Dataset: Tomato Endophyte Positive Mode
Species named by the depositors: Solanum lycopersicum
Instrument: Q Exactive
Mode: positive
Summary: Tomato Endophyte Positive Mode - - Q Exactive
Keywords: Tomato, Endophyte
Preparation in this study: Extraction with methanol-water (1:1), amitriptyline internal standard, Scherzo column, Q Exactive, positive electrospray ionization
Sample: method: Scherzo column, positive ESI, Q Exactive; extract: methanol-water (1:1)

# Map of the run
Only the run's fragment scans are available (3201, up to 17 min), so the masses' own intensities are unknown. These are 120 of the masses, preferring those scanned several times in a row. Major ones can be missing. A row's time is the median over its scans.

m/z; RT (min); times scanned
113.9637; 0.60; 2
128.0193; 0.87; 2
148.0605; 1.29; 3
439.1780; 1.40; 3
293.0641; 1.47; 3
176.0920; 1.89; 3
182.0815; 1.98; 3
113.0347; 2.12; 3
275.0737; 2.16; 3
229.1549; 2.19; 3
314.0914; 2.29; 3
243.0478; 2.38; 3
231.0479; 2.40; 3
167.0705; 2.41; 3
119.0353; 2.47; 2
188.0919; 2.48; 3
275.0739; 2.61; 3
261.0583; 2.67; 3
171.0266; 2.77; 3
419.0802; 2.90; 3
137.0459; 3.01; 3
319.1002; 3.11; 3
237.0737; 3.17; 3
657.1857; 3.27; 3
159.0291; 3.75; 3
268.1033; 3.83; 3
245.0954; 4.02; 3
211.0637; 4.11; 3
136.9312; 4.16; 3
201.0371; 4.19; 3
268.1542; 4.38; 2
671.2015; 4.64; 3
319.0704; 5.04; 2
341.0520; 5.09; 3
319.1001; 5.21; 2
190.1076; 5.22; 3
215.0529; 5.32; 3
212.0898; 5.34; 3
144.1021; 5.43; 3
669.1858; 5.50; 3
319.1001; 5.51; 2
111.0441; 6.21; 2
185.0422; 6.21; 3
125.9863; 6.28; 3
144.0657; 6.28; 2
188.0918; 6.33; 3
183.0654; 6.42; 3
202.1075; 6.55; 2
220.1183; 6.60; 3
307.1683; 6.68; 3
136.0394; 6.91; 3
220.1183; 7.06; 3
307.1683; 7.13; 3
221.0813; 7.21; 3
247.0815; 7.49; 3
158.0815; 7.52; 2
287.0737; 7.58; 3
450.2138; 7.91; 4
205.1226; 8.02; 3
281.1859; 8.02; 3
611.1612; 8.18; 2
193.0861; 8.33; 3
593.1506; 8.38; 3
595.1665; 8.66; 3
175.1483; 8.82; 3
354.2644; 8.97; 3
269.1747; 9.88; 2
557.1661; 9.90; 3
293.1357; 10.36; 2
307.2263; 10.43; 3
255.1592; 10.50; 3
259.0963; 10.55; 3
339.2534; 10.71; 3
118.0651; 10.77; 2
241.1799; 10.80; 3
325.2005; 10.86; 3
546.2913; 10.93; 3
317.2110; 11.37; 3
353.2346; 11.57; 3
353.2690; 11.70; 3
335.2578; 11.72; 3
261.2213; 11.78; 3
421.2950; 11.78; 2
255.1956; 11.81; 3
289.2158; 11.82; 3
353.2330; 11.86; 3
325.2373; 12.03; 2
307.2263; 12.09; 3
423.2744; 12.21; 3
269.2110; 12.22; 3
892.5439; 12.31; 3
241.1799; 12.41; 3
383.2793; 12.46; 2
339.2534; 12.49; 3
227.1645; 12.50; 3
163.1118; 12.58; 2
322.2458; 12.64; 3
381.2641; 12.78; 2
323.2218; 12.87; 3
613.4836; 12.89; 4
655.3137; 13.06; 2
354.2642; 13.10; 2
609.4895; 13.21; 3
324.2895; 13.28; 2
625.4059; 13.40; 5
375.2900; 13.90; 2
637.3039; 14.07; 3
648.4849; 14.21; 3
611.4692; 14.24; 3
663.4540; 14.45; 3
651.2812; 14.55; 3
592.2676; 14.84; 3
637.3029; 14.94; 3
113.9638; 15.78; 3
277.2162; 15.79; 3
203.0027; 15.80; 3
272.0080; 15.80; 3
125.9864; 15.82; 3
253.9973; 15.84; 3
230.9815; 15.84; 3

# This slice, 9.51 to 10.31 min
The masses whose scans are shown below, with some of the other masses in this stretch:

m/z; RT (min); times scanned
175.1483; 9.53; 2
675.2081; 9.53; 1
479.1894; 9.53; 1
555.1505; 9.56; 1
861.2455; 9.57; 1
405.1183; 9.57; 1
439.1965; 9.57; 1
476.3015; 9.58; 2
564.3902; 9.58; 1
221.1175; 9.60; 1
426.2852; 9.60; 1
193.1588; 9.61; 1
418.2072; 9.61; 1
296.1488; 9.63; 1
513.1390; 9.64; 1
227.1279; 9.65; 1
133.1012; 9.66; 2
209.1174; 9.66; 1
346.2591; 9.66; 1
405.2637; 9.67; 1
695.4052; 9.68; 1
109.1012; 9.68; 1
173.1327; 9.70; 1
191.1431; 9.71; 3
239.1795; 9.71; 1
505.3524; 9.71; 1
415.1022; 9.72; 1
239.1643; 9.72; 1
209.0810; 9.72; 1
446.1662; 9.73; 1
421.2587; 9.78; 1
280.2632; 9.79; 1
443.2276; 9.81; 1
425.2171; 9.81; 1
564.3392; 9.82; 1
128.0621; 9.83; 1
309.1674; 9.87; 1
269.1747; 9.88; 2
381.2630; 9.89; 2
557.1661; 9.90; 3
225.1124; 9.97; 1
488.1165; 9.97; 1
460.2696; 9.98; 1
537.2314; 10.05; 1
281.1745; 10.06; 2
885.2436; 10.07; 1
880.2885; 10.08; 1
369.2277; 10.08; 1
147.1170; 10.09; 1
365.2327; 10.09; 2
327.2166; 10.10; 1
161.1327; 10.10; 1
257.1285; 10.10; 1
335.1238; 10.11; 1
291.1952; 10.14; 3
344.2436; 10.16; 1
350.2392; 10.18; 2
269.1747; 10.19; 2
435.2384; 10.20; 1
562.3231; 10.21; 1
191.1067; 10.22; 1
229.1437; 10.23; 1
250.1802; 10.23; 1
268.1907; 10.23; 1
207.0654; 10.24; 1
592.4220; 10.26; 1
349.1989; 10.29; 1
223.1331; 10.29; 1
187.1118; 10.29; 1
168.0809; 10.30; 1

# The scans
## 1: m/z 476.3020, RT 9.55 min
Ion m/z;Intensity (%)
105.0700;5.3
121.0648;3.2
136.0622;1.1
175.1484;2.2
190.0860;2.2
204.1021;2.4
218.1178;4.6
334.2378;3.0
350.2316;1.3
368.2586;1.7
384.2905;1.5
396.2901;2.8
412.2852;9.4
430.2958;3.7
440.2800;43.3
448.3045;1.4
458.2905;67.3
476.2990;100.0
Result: Peaks explained: 458.2905 C27H40NO5+, 440.2800 C27H38NO4+, 430.2958 C26H40NO4+, 412.2852 C26H38NO3+, 218.1178 C13H16NO2+, 105.0700 C8H9+. The ion is C27H42NO6+.

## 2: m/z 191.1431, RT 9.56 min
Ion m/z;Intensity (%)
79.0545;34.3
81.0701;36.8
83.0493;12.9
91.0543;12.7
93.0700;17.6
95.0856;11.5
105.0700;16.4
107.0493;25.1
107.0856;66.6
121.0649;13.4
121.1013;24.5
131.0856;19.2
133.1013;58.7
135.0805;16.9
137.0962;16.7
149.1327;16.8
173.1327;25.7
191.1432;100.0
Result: Assigned product ions: 173.1327 C13H17+, 133.1013 C10H13+, 107.0856 C8H11+, 107.0493 C7H7O+, 81.0701 C6H9+, 79.0545 C6H7+. The ion is C13H19O+.

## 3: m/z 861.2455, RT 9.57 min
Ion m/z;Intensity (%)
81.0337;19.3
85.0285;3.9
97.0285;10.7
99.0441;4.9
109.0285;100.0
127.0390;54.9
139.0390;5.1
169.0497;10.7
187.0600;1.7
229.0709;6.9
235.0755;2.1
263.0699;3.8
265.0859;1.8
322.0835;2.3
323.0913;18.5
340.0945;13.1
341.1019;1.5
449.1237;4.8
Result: Low-mass fragments fit 139.0390 C7H7O3+, 127.0390 C6H7O3+, 109.0285 C6H5O2+, 97.0285 C5H5O2+, 81.0337 C5H5O+.

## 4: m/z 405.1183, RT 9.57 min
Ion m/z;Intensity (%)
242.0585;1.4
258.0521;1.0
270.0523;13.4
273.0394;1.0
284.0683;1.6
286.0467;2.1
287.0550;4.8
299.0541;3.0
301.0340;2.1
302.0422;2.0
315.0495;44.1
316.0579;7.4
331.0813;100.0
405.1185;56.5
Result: C20H21O9+; most likely C20H20O9 as [M+H]+. No structure assigned. Likely class: Flavonoids.

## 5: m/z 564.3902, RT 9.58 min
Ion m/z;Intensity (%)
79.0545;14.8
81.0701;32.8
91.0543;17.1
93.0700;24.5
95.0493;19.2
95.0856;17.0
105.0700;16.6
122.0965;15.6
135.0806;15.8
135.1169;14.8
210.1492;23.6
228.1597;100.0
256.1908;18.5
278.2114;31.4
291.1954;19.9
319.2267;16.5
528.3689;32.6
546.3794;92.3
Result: Fragment formulas: 546.3794 C32H52NO6+, 528.3689 C32H50NO5+, 278.2114 C17H28NO2+, 228.1597 C12H22NO3+, 93.0700 C7H9+, 81.0701 C6H9+. Best ion formula, uncertain: C32H54NO7+.
Chance of each structure:
- CCCCC(O)C(O)C=CC(CCc1ccccc1)=C(CC(O)CO)C(CCCCCCC(=O)O)NCC(C)O as [M+H]+: 0.14
- Amphidinolide B4, C=C1C=C(C)C(C)CC(O)CC(=O)C(O)C(O)C(C)CC(C)OC(=O)C(C)=CCCC=CC2OC2CC(C)C1 as [M+NH4]+: 0.06
- not listed: 0.80

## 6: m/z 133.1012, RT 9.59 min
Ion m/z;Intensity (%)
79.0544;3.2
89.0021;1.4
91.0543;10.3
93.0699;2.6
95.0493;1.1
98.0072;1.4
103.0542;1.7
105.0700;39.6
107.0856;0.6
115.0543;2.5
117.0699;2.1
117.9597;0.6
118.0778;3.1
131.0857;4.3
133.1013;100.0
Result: The ion is C10H13+.

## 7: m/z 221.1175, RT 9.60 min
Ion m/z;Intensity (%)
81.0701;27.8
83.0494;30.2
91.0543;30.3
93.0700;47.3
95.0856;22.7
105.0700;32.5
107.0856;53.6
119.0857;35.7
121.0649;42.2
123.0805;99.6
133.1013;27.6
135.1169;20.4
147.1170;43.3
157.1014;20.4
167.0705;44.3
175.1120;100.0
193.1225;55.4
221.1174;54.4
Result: The ion is C13H17O3+.

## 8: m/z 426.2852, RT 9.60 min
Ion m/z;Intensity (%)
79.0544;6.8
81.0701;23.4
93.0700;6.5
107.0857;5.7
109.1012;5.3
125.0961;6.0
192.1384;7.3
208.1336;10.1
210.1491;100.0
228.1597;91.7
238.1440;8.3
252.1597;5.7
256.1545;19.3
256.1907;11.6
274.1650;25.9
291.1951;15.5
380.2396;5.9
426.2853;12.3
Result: The ion is C23H40NO6+.

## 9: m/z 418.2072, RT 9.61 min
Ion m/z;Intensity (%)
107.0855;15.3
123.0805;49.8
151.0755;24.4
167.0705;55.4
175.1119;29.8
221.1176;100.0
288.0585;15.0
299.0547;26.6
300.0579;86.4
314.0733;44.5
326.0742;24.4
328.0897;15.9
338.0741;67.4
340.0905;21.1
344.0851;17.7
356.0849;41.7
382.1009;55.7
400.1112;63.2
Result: Assigned product ions: 221.1176 C13H17O3+, 175.1119 C12H15O+, 167.0705 C9H11O3+, 151.0755 C9H11O2+, 123.0805 C8H11O+, 107.0855 C8H11+. Best ion formula, uncertain: C19H32NO9+. Some main peaks are unassigned, so the spectrum may be mixed.

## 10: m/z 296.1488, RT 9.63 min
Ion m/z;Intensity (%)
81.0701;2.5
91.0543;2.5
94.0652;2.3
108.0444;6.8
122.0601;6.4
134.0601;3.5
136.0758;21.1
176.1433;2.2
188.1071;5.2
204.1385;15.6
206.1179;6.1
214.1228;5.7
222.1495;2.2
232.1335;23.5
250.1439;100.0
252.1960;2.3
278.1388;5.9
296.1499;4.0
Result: Assigned product ions: 250.1439 C14H20NO3+, 232.1335 C14H18NO2+, 136.0758 C8H10NO+. C15H22NO5+; most likely C15H21NO5 as [M+H]+. No structure assigned.

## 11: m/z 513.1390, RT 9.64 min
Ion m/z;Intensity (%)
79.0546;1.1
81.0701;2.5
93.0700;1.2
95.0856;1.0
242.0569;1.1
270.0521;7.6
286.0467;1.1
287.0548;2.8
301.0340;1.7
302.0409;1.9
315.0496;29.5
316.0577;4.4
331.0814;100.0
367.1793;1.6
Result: The ion is best explained as C26H25O11+.

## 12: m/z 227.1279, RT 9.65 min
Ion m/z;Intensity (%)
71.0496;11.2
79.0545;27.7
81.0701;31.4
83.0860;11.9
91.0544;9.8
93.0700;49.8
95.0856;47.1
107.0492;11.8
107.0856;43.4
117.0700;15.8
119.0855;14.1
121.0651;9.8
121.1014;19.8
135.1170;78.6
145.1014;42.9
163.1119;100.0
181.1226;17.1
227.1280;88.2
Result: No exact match. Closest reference: Dihydroactinidiolide, CC1(C)CCCC2(C)OC(=O)C=C12 ([M+H]+ 181.1223), shifted by +46.0055 (+CH2O2). Likely C12H18O4, observed as [M+H]+. Treat the relationship as a lead only.

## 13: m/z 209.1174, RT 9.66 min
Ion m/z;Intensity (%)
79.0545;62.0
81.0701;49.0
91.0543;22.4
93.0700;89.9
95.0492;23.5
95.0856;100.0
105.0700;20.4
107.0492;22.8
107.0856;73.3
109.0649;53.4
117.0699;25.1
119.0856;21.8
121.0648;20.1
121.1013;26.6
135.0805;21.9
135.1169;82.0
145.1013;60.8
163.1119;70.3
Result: Comes out with scan 12, and together they fit one molecule, C12H18O4, as [M+H]+ there and [M+H-H2O]+ here. The ion is then C12H17O3+.

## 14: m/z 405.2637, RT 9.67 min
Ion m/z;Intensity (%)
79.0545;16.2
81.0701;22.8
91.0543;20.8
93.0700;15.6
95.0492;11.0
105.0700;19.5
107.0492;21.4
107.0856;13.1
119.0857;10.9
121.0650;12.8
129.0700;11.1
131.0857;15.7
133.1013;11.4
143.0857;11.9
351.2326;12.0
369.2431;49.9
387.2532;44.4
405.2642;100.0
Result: Assigned product ions: 387.2532 C24H35O4+, 369.2431 C24H33O3+. The ion is C24H37O5+.

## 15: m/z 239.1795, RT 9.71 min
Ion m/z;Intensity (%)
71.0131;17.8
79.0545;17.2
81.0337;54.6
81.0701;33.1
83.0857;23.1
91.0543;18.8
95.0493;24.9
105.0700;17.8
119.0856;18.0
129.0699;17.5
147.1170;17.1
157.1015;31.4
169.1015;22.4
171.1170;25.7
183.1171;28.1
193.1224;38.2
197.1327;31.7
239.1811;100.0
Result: Losses from the precursor: C3H6 to 197.1327, C4H8 to 183.1171, C5H8 to 171.1170. The ion is C18H23+.

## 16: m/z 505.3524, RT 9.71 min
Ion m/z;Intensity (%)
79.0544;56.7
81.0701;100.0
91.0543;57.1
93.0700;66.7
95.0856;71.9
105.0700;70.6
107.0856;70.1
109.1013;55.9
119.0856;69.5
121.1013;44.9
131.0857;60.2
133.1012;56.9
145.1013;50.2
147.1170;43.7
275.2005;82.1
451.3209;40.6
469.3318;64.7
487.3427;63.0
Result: The ion is C30H49O6+.

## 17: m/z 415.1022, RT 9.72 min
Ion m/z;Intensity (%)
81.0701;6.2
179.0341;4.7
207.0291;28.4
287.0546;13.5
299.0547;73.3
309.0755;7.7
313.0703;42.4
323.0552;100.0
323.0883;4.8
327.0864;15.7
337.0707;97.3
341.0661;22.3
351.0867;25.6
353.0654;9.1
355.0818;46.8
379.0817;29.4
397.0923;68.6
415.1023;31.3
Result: The ion is C21H19O9+.

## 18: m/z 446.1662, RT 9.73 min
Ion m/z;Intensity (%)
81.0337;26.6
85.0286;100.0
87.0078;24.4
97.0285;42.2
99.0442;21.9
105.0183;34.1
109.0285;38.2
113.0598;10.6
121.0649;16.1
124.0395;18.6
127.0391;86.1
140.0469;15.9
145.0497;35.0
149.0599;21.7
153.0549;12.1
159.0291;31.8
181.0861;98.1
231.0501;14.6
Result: Assigned product ions: 181.0861 C10H13O3+, 127.0391 C6H7O3+, 85.0286 C4H5O2+. C19H28NO11+; most likely C19H24O11 as [M+NH4]+. No structure assigned.
Chance of each structure for C19H24O11 [M+NH4]+:
- C=CCc1cc(OC)c(O)c(OC2OC(COC(=O)CC(=O)O)C(O)C(O)C2O)c1 (in silico): 0.11
- not listed: 0.89

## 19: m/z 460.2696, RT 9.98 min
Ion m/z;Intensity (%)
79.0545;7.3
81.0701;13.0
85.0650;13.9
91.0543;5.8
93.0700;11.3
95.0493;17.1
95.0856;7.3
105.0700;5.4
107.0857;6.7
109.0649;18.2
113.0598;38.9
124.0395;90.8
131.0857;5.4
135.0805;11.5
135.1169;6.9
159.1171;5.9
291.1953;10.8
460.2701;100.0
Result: Formula candidates: C26H38NO6+ 0.83. Under C26H38NO6+: fragment formulas: 124.0395 C6H6NO2+, 113.0598 C6H9O2+, 109.0649 C7H9O+, 95.0493 C6H7O+, 85.0650 C5H9O+, 81.0701 C6H9+.

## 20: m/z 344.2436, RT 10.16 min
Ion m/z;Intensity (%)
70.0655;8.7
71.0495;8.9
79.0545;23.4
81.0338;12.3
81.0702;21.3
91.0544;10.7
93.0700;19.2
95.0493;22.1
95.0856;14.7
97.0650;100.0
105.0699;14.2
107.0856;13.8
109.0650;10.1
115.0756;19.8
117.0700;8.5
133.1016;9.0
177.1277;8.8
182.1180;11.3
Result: Assigned ions: 97.0650 C6H9O+, 95.0493 C6H7O+, 81.0702 C6H9+, 79.0545 C6H7+. C18H34NO5+; most likely C18H30O5 as [M+NH4]+. No structure assigned.

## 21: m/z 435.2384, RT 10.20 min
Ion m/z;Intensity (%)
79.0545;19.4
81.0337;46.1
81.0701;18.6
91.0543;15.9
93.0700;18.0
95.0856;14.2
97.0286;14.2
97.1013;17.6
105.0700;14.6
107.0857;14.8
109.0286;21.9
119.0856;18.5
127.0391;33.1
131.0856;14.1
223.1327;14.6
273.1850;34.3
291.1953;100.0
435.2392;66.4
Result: Best ion formula, uncertain: C24H35O7+.

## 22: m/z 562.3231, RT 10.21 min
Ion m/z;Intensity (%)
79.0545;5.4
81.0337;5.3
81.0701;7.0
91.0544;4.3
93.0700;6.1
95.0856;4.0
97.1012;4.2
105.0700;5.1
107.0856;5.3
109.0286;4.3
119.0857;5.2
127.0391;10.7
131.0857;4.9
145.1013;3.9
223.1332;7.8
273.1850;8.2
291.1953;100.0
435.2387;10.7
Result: C27H48NO11+; most likely C27H44O11 as [M+NH4]+. No structure assigned.

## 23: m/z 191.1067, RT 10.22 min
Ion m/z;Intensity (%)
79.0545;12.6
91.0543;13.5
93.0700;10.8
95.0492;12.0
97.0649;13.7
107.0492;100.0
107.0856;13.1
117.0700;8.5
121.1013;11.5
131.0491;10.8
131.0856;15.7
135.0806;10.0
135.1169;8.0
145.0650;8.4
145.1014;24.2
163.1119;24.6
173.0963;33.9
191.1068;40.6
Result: Assigned product ions: 173.0963 C12H13O+, 163.1119 C11H15O+, 107.0492 C7H7O+. The ion is C12H15O2+.

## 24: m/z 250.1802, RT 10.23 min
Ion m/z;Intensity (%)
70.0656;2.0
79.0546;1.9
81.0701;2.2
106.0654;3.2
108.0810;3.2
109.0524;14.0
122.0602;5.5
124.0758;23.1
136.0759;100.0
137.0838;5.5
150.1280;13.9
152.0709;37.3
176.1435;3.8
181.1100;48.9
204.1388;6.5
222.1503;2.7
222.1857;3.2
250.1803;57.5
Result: The ion is C15H24NO2+.

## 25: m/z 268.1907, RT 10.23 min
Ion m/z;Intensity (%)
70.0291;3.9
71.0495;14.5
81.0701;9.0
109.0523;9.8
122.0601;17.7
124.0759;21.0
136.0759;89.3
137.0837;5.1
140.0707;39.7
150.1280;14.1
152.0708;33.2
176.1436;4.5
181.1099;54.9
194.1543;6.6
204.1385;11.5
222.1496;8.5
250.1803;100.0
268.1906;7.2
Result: Fragment formulas: 250.1803 C15H24NO2+, 140.0707 C7H10NO2+, 136.0759 C8H10NO+. C15H26NO3+; most likely C15H25NO3 as [M+H]+. No structure assigned.

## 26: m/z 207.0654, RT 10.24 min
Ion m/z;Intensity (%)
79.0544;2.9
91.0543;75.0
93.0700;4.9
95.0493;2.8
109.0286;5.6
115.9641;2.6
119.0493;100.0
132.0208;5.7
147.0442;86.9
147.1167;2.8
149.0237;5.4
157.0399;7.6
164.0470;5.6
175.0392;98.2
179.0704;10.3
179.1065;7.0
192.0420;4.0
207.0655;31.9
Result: Putatively Sinapic acid (C11H12O5, [M+H-H2O]+): COc1cc(C=CC(=O)O)cc(OC)c1O

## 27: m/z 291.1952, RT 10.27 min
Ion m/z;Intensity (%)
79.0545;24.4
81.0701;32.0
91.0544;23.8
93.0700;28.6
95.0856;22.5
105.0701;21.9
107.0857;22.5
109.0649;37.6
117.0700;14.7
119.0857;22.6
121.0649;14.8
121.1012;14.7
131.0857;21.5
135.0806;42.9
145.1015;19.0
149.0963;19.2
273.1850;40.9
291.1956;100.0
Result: Assigned ions: 273.1850 C18H25O2+, 135.0806 C9H11O+, 109.0649 C7H9O+, 81.0701 C6H9+. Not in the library, but it fragments like 8-[3-oxo-2-[(E)-pent-2-enyl]cyclopenten-1-yl]octanoic acid (CCC=CCC1=C(CCCCCCCC(=O)O)CCC1=O) offset by -2.0157 = -H2. Ion C18H27O3+, neutral C18H26O3. Likely change: two fewer hydrogens (one more ring or double bond). The formula is firmer than the structure.

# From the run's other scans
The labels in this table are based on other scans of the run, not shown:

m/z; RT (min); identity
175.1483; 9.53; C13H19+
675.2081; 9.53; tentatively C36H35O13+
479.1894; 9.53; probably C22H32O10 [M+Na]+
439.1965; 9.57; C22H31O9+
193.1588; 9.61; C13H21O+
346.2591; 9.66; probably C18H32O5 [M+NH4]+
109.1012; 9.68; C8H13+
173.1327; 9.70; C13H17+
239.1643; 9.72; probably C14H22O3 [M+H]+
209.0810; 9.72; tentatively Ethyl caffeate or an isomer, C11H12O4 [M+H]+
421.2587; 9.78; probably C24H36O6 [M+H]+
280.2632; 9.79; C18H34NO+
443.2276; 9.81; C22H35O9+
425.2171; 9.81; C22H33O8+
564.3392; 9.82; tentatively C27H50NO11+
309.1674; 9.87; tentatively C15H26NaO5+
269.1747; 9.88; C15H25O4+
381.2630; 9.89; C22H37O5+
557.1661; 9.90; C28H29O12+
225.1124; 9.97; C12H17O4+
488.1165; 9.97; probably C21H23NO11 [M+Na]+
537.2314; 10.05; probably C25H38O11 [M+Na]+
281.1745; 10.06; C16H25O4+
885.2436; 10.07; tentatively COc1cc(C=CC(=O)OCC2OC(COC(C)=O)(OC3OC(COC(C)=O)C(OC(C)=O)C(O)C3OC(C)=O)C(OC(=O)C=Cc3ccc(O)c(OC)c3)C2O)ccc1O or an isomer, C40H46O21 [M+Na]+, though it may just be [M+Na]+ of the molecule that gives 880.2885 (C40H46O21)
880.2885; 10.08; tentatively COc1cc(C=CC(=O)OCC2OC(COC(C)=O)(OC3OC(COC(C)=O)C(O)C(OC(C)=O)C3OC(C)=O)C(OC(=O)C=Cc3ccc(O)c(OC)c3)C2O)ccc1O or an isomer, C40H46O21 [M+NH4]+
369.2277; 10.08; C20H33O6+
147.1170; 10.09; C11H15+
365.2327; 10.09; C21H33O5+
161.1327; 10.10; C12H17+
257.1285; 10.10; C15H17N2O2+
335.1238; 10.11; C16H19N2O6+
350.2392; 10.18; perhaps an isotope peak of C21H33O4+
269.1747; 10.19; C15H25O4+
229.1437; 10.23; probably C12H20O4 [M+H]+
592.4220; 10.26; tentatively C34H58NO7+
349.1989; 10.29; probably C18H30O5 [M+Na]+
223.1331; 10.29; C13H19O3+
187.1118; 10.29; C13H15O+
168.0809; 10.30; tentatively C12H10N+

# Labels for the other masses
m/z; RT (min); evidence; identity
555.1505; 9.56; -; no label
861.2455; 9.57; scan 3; no label
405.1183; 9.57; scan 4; probably C20H20O9 [M+H]+
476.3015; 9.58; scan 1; C27H42NO6+
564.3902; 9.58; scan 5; tentatively C32H54NO7+
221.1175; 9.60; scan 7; C13H17O3+
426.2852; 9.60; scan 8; C23H40NO6+
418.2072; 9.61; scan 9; tentatively C19H32NO9+ (the spectrum may be mixed)
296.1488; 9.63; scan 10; probably C15H21NO5 [M+H]+
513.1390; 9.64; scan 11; C26H25O11+
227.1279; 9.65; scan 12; probably C12H18O4 [M+H]+
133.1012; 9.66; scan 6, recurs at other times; C10H13+ (perhaps background, or a peak's tail)
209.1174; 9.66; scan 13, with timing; probably [M+H-H2O]+ of the molecule that gives 227.1279 (C12H18O4)
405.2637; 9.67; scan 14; C24H37O5+
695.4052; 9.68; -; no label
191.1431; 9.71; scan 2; C13H19O+
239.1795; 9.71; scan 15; C18H23+
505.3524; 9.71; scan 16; C30H49O6+
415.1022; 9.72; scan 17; C21H19O9+
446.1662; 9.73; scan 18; probably C19H24O11 [M+NH4]+
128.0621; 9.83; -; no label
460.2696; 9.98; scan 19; no label
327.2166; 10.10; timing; probably [M+H]+ of the molecule that gives 344.2436 (C18H30O5)
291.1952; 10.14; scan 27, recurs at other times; C18H27O3+ (perhaps background, or a peak's tail)
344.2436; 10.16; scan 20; probably C18H30O5 [M+NH4]+
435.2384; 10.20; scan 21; tentatively C24H35O7+
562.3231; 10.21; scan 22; probably C27H44O11 [M+NH4]+
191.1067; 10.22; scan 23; C12H15O2+
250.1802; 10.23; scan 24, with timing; probably [M+H-H2O]+ of the molecule that gives 268.1907 (C15H25NO3)
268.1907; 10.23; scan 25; probably C15H25NO3 [M+H]+
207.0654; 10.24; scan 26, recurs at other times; putatively Sinapic acid, C11H12O5 [M+H-H2O]+ (perhaps background, or a peak's tail)

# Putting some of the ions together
- At 9.65 min, 2 masses probably come from one molecule, C12H18O4: 227.1279 [M+H]+ and 209.1174 [M+H-H2O]+.
- At 10.16 min, 2 masses probably come from one molecule, C18H30O5: 344.2436 [M+NH4]+ and 327.2166 [M+H]+.
- At 10.23 min, 2 masses probably come from one molecule, C15H25NO3: 268.1907 [M+H]+ and 250.1802 [M+H-H2O]+.